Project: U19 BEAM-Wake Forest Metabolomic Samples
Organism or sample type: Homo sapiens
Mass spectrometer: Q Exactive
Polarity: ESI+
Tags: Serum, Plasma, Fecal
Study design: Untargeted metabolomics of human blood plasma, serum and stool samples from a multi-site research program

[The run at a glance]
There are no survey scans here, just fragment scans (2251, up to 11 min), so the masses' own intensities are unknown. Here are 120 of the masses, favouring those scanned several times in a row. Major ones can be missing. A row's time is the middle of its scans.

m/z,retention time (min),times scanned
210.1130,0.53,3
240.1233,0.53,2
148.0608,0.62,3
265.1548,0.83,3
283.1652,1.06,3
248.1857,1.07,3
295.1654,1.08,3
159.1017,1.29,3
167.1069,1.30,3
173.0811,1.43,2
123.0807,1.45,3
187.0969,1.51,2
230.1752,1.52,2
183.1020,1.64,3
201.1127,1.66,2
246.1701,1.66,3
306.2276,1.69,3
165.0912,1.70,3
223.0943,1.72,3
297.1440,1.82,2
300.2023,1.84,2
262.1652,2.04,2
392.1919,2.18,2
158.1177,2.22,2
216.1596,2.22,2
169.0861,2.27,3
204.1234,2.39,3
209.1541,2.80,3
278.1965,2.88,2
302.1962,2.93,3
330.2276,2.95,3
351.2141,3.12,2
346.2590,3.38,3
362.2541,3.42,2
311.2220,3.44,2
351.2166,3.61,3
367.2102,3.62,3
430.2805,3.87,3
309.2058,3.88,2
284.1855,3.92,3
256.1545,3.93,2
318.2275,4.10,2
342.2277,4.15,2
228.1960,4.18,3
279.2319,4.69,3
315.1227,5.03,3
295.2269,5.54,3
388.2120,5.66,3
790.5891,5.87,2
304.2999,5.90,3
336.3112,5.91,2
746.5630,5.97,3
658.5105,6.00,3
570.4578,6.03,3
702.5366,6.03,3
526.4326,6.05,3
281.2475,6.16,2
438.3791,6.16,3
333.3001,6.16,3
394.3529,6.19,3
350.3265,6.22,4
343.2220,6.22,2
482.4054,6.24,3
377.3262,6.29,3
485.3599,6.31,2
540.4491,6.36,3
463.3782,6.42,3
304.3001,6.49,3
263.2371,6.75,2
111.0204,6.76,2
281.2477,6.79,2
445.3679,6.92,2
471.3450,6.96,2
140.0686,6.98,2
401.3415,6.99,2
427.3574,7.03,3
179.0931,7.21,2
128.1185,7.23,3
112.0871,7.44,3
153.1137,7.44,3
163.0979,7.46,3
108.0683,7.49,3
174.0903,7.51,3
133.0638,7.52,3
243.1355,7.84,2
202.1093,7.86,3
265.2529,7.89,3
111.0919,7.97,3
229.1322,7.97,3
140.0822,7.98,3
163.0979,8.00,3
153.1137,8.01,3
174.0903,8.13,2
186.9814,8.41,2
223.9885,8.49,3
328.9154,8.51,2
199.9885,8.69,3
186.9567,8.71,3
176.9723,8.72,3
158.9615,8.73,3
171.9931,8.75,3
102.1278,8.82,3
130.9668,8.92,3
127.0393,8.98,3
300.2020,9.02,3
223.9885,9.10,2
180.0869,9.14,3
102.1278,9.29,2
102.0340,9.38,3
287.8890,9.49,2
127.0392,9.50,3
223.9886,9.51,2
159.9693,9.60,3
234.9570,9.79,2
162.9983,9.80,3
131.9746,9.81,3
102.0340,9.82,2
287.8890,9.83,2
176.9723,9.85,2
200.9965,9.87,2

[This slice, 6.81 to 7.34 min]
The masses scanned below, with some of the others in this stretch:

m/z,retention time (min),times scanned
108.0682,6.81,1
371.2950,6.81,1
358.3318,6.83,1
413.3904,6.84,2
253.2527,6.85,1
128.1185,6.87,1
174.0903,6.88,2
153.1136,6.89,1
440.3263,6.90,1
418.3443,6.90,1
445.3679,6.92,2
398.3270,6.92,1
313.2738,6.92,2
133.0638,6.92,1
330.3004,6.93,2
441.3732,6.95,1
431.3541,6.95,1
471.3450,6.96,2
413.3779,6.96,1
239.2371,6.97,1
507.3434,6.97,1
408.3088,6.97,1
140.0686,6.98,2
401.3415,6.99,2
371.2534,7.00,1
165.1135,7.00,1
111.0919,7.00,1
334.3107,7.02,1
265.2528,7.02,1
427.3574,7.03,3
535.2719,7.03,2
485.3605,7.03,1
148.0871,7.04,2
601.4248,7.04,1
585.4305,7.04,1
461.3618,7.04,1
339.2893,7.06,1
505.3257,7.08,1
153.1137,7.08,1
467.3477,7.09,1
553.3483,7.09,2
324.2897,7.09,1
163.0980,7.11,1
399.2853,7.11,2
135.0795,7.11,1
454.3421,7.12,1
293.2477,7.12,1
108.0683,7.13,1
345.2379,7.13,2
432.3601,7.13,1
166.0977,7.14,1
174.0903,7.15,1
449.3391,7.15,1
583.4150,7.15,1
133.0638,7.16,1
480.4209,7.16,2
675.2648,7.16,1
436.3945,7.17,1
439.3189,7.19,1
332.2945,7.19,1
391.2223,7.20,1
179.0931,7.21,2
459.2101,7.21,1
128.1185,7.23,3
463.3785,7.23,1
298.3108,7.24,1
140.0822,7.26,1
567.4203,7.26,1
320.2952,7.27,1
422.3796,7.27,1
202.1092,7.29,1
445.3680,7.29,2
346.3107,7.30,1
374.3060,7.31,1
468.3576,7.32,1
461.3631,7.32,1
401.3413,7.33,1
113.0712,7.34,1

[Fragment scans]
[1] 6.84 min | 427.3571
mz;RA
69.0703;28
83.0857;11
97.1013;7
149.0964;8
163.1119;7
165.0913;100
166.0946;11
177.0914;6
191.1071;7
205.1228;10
Ion formula C29H47O2+; adduct and structure open. Likely class: Prenol lipids.
Fragment ions:
  69.0703 C5H9+
  83.0857 C6H11+
  97.1013 C7H13+
  149.0964 C10H13O+
  163.1119 C11H15O+
  165.0913 C10H13O2+
  177.0914 C11H13O2+
  191.1071 C12H15O2+
  205.1228 C13H17O2+

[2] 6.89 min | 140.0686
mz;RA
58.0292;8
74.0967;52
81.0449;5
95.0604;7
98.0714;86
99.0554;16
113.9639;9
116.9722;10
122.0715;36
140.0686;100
Small ions: 99.0554 C4H7N2O+, 98.0714 C4H8N3+, 95.0604 C5H7N2+, 81.0449 C4H5N2+, 58.0292 C2H4NO+. No confident formula. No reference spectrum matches.

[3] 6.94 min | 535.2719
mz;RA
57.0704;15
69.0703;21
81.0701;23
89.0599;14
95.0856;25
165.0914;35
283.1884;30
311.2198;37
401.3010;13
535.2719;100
Small ions: 165.0914 C10H13O2+, 95.0856 C7H11+, 89.0599 C4H9O2+, 81.0701 C6H9+, 69.0703 C5H9+, 57.0704 C4H9+. Possible markers: 89.0599 (polyethylene glycol unit). No confident formula. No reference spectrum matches.

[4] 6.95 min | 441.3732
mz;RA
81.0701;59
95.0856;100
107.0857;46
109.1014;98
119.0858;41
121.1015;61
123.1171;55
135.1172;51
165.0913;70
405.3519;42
C30H49O2+; most likely C30H48O2 as [M+H]+. No structure assigned. Likely class: Prenol lipids.
Candidates for C30H48O2 [M+H]+, with the chance of each:
  allobetulone, CC1(C)CCC23CCC4(C)C(CCC5C6(C)CCC(=O)C(C)(C)C6CCC54C)C2C1OC3: 0.08
  Canophyllal, CC1C(=O)CCC2C1(C)CCC1C2(C)CCC2(C)C3CC(C)(C)CCC3(C=O)CCC12C: 0.06
  not listed: 0.86
Fragment ions:
  81.0701 C6H9+
  95.0856 C7H11+
  107.0857 C8H11+
  109.1014 C8H13+
  119.0858 C9H11+
  121.1015 C9H13+
  123.1171 C9H15+
  135.1172 C10H15+
  165.0913 C10H13O2+
  405.3519 C30H45+ loss of 2 H2O

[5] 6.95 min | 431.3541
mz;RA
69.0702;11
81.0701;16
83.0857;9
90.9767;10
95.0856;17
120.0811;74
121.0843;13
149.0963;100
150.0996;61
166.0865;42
Small ions: 166.0865 C9H12NO2+, 149.0963 C10H13O+, 120.0811 C8H10N+, 95.0856 C7H11+, 83.0857 C6H11+, 81.0701 C6H9+, 69.0702 C5H9+. Possible markers: 120.0811 (phenylalanine immonium). No confident formula. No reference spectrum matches.

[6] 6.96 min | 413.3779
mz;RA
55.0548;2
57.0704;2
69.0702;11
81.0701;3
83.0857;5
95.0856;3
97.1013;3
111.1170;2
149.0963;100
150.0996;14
Ion formula C29H49O+; adduct and structure open. Likely class: Prenol lipids.
Fragment ions:
  69.0702 C5H9+
  83.0857 C6H11+
  149.0963 C10H13O+

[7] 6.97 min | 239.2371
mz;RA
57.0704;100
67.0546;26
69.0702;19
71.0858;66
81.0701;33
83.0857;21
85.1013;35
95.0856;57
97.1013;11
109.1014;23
Ion formula C16H31O+; adduct and structure open. Likely class: Fatty Acyls.
Fragment ions:
  57.0704 C4H9+
  67.0546 C5H7+
  69.0702 C5H9+
  71.0858 C5H11+
  81.0701 C6H9+
  83.0857 C6H11+
  85.1013 C6H13+
  95.0856 C7H11+
  97.1013 C7H13+
  109.1014 C8H13+

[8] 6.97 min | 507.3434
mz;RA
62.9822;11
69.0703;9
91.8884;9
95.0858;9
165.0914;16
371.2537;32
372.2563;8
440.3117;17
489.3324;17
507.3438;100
Best ion formula, uncertain: C28H47N2O6+.
Fragment ions:
  69.0703 C5H9+
  95.0858 C7H11+
  165.0914 C10H13O2+
  371.2537 C19H35N2O5+
  489.3324 C28H45N2O5+ loss of H2O
  507.3438 C28H47N2O6+ (precursor)

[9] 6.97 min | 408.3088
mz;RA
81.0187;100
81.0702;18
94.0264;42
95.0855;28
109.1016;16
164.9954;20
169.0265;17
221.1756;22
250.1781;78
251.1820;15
Small ions: 109.1016 C8H13+, 95.0855 C7H11+, 81.0702 C6H9+. No confident formula. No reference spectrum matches.

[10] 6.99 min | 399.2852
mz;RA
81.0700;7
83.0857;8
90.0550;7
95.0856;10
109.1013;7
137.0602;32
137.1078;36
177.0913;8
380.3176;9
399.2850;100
Small ions: 137.1078 C8H13N2+, 137.0602 C8H9O2+, 109.1013 C8H13+, 95.0856 C7H11+, 90.0550 C3H8NO2+, 83.0857 C6H11+, 81.0700 C6H9+. Formula candidates: C21H39N2O5+, score 0.47. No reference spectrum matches.

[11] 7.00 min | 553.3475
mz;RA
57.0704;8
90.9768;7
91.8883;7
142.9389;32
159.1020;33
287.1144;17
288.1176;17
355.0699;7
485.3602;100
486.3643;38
Small ions: 159.1020 C8H15O3+, 57.0704 C4H9+. No confident formula. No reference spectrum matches.

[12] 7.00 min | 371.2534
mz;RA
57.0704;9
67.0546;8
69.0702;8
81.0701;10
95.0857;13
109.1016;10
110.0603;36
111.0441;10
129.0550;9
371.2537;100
Small ions: 129.0550 C6H9O3+, 111.0441 C6H7O2+, 110.0603 C6H8NO+, 109.1016 C8H13+, 95.0857 C7H11+, 81.0701 C6H9+, 69.0702 C5H9+, 67.0546 C5H7+, 57.0704 C4H9+. Formula candidates: C19H35N2O5+, score 0.19. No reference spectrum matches.

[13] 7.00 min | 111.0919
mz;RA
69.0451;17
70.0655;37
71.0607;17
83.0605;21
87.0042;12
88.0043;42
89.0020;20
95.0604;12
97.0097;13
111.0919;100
Ion formula C6H11N2+; adduct and structure open.
Fragment ions:
  69.0451 C3H5N2+ loss of C3H6
  70.0655 C4H8N+ loss of C2H3N
  71.0607 C3H7N2+ loss of C3H4
  83.0605 C4H7N2+ loss of C2H4
  95.0604 C5H7N2+ loss of CH4
  111.0919 C6H11N2+ (precursor)

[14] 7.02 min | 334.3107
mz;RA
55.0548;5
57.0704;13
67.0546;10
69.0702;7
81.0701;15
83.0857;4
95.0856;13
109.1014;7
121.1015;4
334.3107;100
Ion formula C22H40NO+; adduct and structure open. Likely class: Fatty Acyls.
Fragment ions:
  55.0548 C4H7+
  57.0704 C4H9+
  67.0546 C5H7+
  69.0702 C5H9+
  81.0701 C6H9+
  83.0857 C6H11+
  95.0856 C7H11+
  109.1014 C8H13+
  121.1015 C9H13+
  334.3107 C22H40NO+ (precursor)

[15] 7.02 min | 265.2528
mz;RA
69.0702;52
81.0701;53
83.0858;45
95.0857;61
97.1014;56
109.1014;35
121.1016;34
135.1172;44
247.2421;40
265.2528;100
Ion formula C18H33O+; adduct and structure open. Likely class: Fatty Acyls.
Fragment ions:
  69.0702 C5H9+
  81.0701 C6H9+
  83.0858 C6H11+
  95.0857 C7H11+
  97.1014 C7H13+
  109.1014 C8H13+
  121.1016 C9H13+
  135.1172 C10H15+
  247.2421 C18H31+ loss of H2O
  265.2528 C18H33O+ (precursor)

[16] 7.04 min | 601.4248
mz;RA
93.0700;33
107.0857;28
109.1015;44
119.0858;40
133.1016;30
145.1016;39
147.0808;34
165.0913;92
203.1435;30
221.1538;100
Ion formula C40H57O4+; adduct and structure open. Likely class: Prenol lipids.
Fragment ions:
  93.0700 C7H9+
  107.0857 C8H11+
  109.1015 C8H13+
  119.0858 C9H11+
  133.1016 C10H13+
  145.1016 C11H13+
  147.0808 C10H11O+
  165.0913 C10H13O2+
  203.1435 C14H19O+
  221.1538 C14H21O2+

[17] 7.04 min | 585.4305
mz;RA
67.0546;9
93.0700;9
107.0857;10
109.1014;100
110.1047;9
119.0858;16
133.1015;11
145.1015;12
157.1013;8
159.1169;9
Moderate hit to Antheraxanthin, CC(C=CC=C(C)C=CC1=C(C)CC(O)CC1(C)C)=CC=CC=C(C)C=CC=C(C)C=CC12OC1(C)CC(O)CC2(C)C; C40H56O3 as [M+H]+. The formula is firmer than the structure. (Lipids and lipid-like molecules > Prenol lipids).
Fragment ions:
  93.0700 C7H9+
  107.0857 C8H11+
  109.1014 C8H13+
  119.0858 C9H11+
  133.1015 C10H13+
  145.1015 C11H13+
  157.1013 C12H13+
  159.1169 C12H15+

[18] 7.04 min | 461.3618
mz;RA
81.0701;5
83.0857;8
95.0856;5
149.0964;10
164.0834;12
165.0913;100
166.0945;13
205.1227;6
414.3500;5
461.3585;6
Best ion formula, uncertain: C29H49O4+. Likely class: Prenol lipids.
Fragment ions:
  81.0701 C6H9+
  83.0857 C6H11+
  95.0856 C7H11+
  149.0964 C10H13O+
  164.0834 C10H12O2+•
  165.0913 C10H13O2+
  205.1227 C13H17O2+
  461.3585 C29H49O4+ (precursor)

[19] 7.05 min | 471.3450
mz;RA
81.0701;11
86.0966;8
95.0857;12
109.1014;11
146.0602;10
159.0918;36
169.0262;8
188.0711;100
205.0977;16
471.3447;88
Best ion formula, uncertain: C28H48NaO4+. This ion alone may not settle the call.

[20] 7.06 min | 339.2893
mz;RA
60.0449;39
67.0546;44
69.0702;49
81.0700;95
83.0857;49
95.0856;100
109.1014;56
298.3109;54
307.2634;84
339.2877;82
Losses from the precursor: CH4O to 307.2634. Small ions: 109.1014 C8H13+, 95.0856 C7H11+, 83.0857 C6H11+, 81.0700 C6H9+, 69.0702 C5H9+, 67.0546 C5H7+, 60.0449 C2H6NO+. No confident formula. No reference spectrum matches.

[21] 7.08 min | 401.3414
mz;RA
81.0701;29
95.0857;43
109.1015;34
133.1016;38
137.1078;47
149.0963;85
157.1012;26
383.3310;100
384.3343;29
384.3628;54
C27H45O2+; most likely C27H44O2 as [M+H]+. No structure assigned. Likely class: Steroids and steroid derivatives.
Candidates for C27H44O2 [M+H]+, with the chance of each:
  C=C1CCC(O)CC1=CC=C1C(O)CCC2(C)C1CCC2C(C)CCCC(C)C: 0.08
  alfacalcidol, C=C1C(=CC=C2CCCC3(C)C2CCC3C(C)CCCC(C)C)CC(O)CC1O: 0.08
  CC(C)CCCC(C)C1CCC2C3C=CC4=CC(O)CC(O)C4(C)C3CCC12C: 0.04
  cholesta-5,7-dien-3beta,25-diol, CC(CCCC(C)(C)O)C1CCC2C3=CC=C4CC(O)CCC4(C)C3CCC21C: 0.03
  not listed: 0.77
Fragment ions:
  81.0701 C6H9+
  95.0857 C7H11+
  109.1015 C8H13+
  133.1016 C10H13+
  149.0963 C10H13O+
  157.1012 C12H13+
  383.3310 C27H43O+ loss of H2O

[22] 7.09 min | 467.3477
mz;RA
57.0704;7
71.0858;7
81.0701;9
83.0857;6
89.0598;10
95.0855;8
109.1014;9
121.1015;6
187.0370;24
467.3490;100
Small ions: 121.1015 C9H13+, 109.1014 C8H13+, 95.0855 C7H11+, 89.0598 C4H9O2+, 83.0857 C6H11+, 81.0701 C6H9+, 71.0858 C5H11+, 57.0704 C4H9+. Possible markers: 89.0598 (polyethylene glycol unit). No confident formula. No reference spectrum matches.

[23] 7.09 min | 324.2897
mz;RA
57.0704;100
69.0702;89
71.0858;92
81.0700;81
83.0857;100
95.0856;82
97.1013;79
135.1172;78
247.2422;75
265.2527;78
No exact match. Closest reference: FA 18:1 amide ([M+H]+ 282.2791), shifted by +42.0106 (+C2H2O). Formula C20H37NO2, [M+H]+. Probably an acetyl group added; the site is not known. Treat the relationship as a lead only.
Fragment ions:
  57.0704 C4H9+
  69.0702 C5H9+
  71.0858 C5H11+
  81.0700 C6H9+
  83.0857 C6H11+
  95.0856 C7H11+
  97.1013 C7H13+
  135.1172 C10H15+
  247.2422 C18H31+ loss of C2H7NO2
  265.2527 C18H33O+ loss of C2H5NO

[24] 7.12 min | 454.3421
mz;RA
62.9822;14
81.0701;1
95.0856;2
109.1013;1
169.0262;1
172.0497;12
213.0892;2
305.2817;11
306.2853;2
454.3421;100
Small ions: 109.1013 C8H13+, 95.0856 C7H11+, 81.0701 C6H9+. No confident formula. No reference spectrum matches.

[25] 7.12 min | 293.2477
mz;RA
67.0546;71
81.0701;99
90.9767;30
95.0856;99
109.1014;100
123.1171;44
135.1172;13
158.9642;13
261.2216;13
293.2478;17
A weak lead: FA 18:3 methyl ester, C19H32O2, [M+H]+.
Fragment ions:
  67.0546 C5H7+
  81.0701 C6H9+
  95.0856 C7H11+
  109.1014 C8H13+
  123.1171 C9H15+
  135.1172 C10H15+
  261.2216 C18H29O+ loss of CH4O
  293.2478 C19H33O2+ (precursor)

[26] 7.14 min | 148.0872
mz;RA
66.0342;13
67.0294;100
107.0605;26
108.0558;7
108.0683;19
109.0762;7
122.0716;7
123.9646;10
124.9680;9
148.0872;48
Ion formula C8H10N3+; adduct and structure open.
Candidates for C8H9N3 [M+H]+, with the chance of each:
  5,7-dimethylimidazo[1,2-a]pyrimidine, Cc1cc(C)n2ccnc2n1: 0.19
  not listed: 0.81
Fragment ions:
  66.0342 C4H4N+ loss of C4H6N2
  67.0294 C3H3N2+ loss of C5H7N
  107.0605 C6H7N2+ loss of C2H3N
  108.0558 C5H6N3+ loss of C3H4
  108.0683 C6H8N2+•
  109.0762 C6H9N2+ loss of C2HN
  122.0716 C6H8N3+ loss of C2H2
  148.0872 C8H10N3+ (precursor)

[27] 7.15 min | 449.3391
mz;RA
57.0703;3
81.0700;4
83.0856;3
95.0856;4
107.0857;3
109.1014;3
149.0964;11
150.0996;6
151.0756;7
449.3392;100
C29H46NaO2+; most likely C29H46O2 as [M+Na]+. No structure assigned. Likely class: Steroids and steroid derivatives. This ion alone may not settle the call.
Fragment ions:
  57.0703 C4H9+
  81.0700 C6H9+
  83.0856 C6H11+
  95.0856 C7H11+
  107.0857 C8H11+
  109.1014 C8H13+
  149.0964 C10H13O+
  151.0756 C9H11O2+
  449.3392 C29H46NaO2+ (precursor)

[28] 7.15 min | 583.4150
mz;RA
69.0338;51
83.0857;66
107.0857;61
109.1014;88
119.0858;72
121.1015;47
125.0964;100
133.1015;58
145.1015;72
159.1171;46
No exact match. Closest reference: Astaxanthin, CC(C=CC=C(C)C=CC1C(C)C(=O)C(=O)CC1(C)C)=CC=CC=C(C)C=CC=C(C)C=CC1C(C)C(=O)C(=O)CC1(C)C ([M+H]+ 597.3938), shifted by -13.9793 (+H2 -O). Likely C40H54O3, observed as [M+H]+. The scaffold is a hypothesis.
Fragment ions:
  83.0857 C6H11+
  107.0857 C8H11+
  109.1014 C8H13+
  119.0858 C9H11+
  121.1015 C9H13+
  125.0964 C8H13O+
  133.1015 C10H13+
  145.1015 C11H13+
  159.1171 C12H15+

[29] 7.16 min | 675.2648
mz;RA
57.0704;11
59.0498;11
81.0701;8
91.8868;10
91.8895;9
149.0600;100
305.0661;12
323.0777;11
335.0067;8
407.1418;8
Best ion formula, uncertain: C34H43O14+.
Fragment ions:
  57.0704 C4H9+
  59.0498 C3H7O+
  81.0701 C6H9+
  149.0600 C9H9O2+
  305.0661 C15H13O7+
  323.0777 C15H15O8+

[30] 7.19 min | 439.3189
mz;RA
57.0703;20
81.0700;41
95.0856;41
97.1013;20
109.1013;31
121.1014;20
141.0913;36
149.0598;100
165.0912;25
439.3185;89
Ion formula C27H44NaO3+; adduct and structure open. This ion alone may not settle the call.
Fragment ions:
  57.0703 C4H9+
  81.0700 C6H9+
  95.0856 C7H11+
  97.1013 C7H13+
  109.1013 C8H13+
  121.1014 C9H13+
  141.0913 C8H13O2+
  149.0598 C9H9O2+
  165.0912 C10H13O2+
  439.3185 C27H44NaO3+ (precursor)

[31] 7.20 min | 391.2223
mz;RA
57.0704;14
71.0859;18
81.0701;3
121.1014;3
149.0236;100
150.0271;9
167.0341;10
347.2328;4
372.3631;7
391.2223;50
Small ions: 71.0859 C5H11+, 57.0704 C4H9+. Formula candidates: C17H37NaO6P+, score 0.19; C21H31N2O5+, score 0.12. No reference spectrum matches.

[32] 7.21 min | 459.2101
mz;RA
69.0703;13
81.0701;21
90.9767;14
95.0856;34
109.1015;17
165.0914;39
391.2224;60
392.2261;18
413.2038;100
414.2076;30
Small ions: 165.0914 C10H13O2+, 109.1015 C8H13+, 95.0856 C7H11+, 81.0701 C6H9+, 69.0703 C5H9+. No confident formula. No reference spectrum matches.

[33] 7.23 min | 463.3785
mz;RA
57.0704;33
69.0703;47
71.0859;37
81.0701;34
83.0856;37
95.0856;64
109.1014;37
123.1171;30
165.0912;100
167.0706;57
C29H51O4+; most likely C29H50O4 as [M+H]+. No structure assigned.
Candidates for C29H50O4 [M+H]+, with the chance of each:
  CC(=O)C12OC(C)(CCCC(C)CCCC(C)CCCC(C)C)CCC1(O)C(=O)C(C)=C2C: 0.08
  CC1=C(C)C(=O)C2(CCC(C)(O)CCCC(C)CCCC(C)CCCC(C)C)OC2(C)C1=O: 0.07
  CC1=C(C)C(=O)C(CCC(C)(O)CCCC(C)CCCC(C)CCCC(C)CO)=C(C)C1=O: 0.05
  Alpha-Tocospiro A, CC(=O)C1(O)C(C)=C(C)C(=O)C12CCC(C)(CCCC(C)CCCC(C)CCCC(C)C)O2: 0.04
  not listed: 0.76
Fragment ions:
  57.0704 C4H9+
  69.0703 C5H9+
  71.0859 C5H11+
  81.0701 C6H9+
  83.0856 C6H11+
  95.0856 C7H11+
  109.1014 C8H13+
  123.1171 C9H15+
  165.0912 C10H13O2+
  167.0706 C9H11O3+

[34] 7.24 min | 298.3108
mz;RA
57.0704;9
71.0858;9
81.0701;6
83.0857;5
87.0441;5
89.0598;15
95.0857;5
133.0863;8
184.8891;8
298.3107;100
Best ion formula, uncertain: C19H40NO+.
Fragment ions:
  57.0704 C4H9+
  71.0858 C5H11+
  81.0701 C6H9+
  83.0857 C6H11+
  95.0857 C7H11+
  298.3107 C19H40NO+ (precursor)

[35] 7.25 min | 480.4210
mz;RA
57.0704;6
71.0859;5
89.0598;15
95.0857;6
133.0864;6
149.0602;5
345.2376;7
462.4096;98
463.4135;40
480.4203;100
Best ion formula, uncertain: C33H54NO+.
Fragment ions:
  57.0704 C4H9+
  71.0859 C5H11+
  95.0857 C7H11+
  462.4096 C33H52N+ loss of H2O
  480.4203 C33H54NO+ (precursor)

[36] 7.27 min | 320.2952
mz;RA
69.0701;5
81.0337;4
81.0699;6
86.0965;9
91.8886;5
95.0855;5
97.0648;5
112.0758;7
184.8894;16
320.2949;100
Ion formula C21H38NO+; adduct and structure open.
Fragment ions:
  69.0701 C5H9+
  81.0337 C5H5O+
  81.0699 C6H9+
  86.0965 C5H12N+
  95.0855 C7H11+
  97.0648 C6H9O+
  112.0758 C6H10NO+
  320.2949 C21H38NO+ (precursor)

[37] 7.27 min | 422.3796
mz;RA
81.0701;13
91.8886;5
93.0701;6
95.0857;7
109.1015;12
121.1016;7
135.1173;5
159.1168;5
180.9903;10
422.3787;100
Small ions: 159.1168 C12H15+, 135.1173 C10H15+, 121.1016 C9H13+, 109.1015 C8H13+, 95.0857 C7H11+, 93.0701 C7H9+, 81.0701 C6H9+. No confident formula. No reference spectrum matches.

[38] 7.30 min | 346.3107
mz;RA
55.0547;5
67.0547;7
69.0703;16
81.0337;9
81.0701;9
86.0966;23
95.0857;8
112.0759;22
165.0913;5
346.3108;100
C23H40NO+; most likely C23H39NO as [M+H]+. No structure assigned. Likely class: Piperidines.
Fragment ions:
  55.0547 C4H7+
  67.0547 C5H7+
  69.0703 C5H9+
  81.0337 C5H5O+
  81.0701 C6H9+
  86.0966 C5H12N+
  95.0857 C7H11+
  112.0759 C6H10NO+
  346.3108 C23H40NO+ (precursor)

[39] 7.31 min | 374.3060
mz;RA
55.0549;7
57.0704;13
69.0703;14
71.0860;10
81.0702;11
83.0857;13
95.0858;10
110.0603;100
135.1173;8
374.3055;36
C24H40NO2+; most likely C24H39NO2 as [M+H]+. No structure assigned.
Fragment ions:
  55.0549 C4H7+
  57.0704 C4H9+
  69.0703 C5H9+
  71.0860 C5H11+
  81.0702 C6H9+
  83.0857 C6H11+
  95.0858 C7H11+
  110.0603 C6H8NO+
  135.1173 C10H15+
  374.3055 C24H40NO2+ (precursor)

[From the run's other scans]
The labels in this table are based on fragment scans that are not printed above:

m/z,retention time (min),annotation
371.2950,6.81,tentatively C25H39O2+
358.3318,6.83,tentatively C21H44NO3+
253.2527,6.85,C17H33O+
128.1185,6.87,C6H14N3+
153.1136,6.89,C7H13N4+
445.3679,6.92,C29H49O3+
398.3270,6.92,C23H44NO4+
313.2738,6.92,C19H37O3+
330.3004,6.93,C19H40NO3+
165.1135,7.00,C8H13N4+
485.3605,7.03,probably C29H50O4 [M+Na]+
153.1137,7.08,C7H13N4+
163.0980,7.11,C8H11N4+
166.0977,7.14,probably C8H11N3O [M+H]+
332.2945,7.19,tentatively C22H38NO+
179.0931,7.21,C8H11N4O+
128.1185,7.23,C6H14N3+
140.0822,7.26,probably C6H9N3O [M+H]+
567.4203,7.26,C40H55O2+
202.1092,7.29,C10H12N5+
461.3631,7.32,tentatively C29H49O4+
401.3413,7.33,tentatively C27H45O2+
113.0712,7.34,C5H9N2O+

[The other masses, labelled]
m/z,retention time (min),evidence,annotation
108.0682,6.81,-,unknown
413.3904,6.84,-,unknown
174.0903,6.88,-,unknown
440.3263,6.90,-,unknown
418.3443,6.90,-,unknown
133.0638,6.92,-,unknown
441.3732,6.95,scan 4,probably C30H48O2 [M+H]+
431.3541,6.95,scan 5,unknown
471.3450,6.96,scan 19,tentatively C28H48NaO4+
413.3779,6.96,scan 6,C29H49O+
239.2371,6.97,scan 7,C16H31O+
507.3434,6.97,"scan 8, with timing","tentatively C28H47N2O6+, though it may just be [M+2Na-H]+ of the molecule that gives 485.3605 (C29H50O4)"
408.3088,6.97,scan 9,unknown
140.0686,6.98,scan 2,unknown
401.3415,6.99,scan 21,probably C27H44O2 [M+H]+
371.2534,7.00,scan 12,unknown
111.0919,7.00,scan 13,C6H11N2+
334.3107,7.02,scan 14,C22H40NO+
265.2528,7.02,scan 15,C18H33O+
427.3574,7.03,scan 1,C29H47O2+
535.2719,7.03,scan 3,unknown
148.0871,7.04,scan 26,C8H10N3+
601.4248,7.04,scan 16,C40H57O4+
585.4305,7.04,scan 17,"tentatively Antheraxanthin or an isomer, C40H56O3 [M+H]+"
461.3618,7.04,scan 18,tentatively C29H49O4+
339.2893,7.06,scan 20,unknown
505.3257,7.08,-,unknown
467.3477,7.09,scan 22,unknown
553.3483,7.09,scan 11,unknown
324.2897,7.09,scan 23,probably C20H37NO2 [M+H]+
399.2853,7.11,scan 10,unknown
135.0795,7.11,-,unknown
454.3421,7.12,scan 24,unknown
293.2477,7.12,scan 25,"tentatively FA 18:3 methyl ester, C19H32O2 [M+H]+"
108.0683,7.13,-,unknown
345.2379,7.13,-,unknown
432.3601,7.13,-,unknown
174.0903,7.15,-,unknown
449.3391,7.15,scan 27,probably C29H46O2 [M+Na]+
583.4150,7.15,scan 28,probably C40H54O3 [M+H]+
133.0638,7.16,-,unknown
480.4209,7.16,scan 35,tentatively C33H54NO+
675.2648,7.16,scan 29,tentatively C34H43O14+
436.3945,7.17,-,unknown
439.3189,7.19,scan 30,probably C27H44NaO3+
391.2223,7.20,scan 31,unknown
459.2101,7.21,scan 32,unknown
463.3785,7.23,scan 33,probably C29H50O4 [M+H]+
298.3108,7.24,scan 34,tentatively C19H40NO+
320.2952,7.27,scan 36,C21H38NO+
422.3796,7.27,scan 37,unknown
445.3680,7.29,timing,probably [M+H-H2O]+ of the molecule that gives 463.3785 (C29H50O4)
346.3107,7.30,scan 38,probably C23H39NO [M+H]+
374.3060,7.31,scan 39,probably C24H39NO2 [M+H]+
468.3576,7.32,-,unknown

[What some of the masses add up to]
- At 7.23 min, 2 masses probably come from one molecule, C29H50O4: 463.3785 [M+H]+ and 445.3680 [M+H-H2O]+.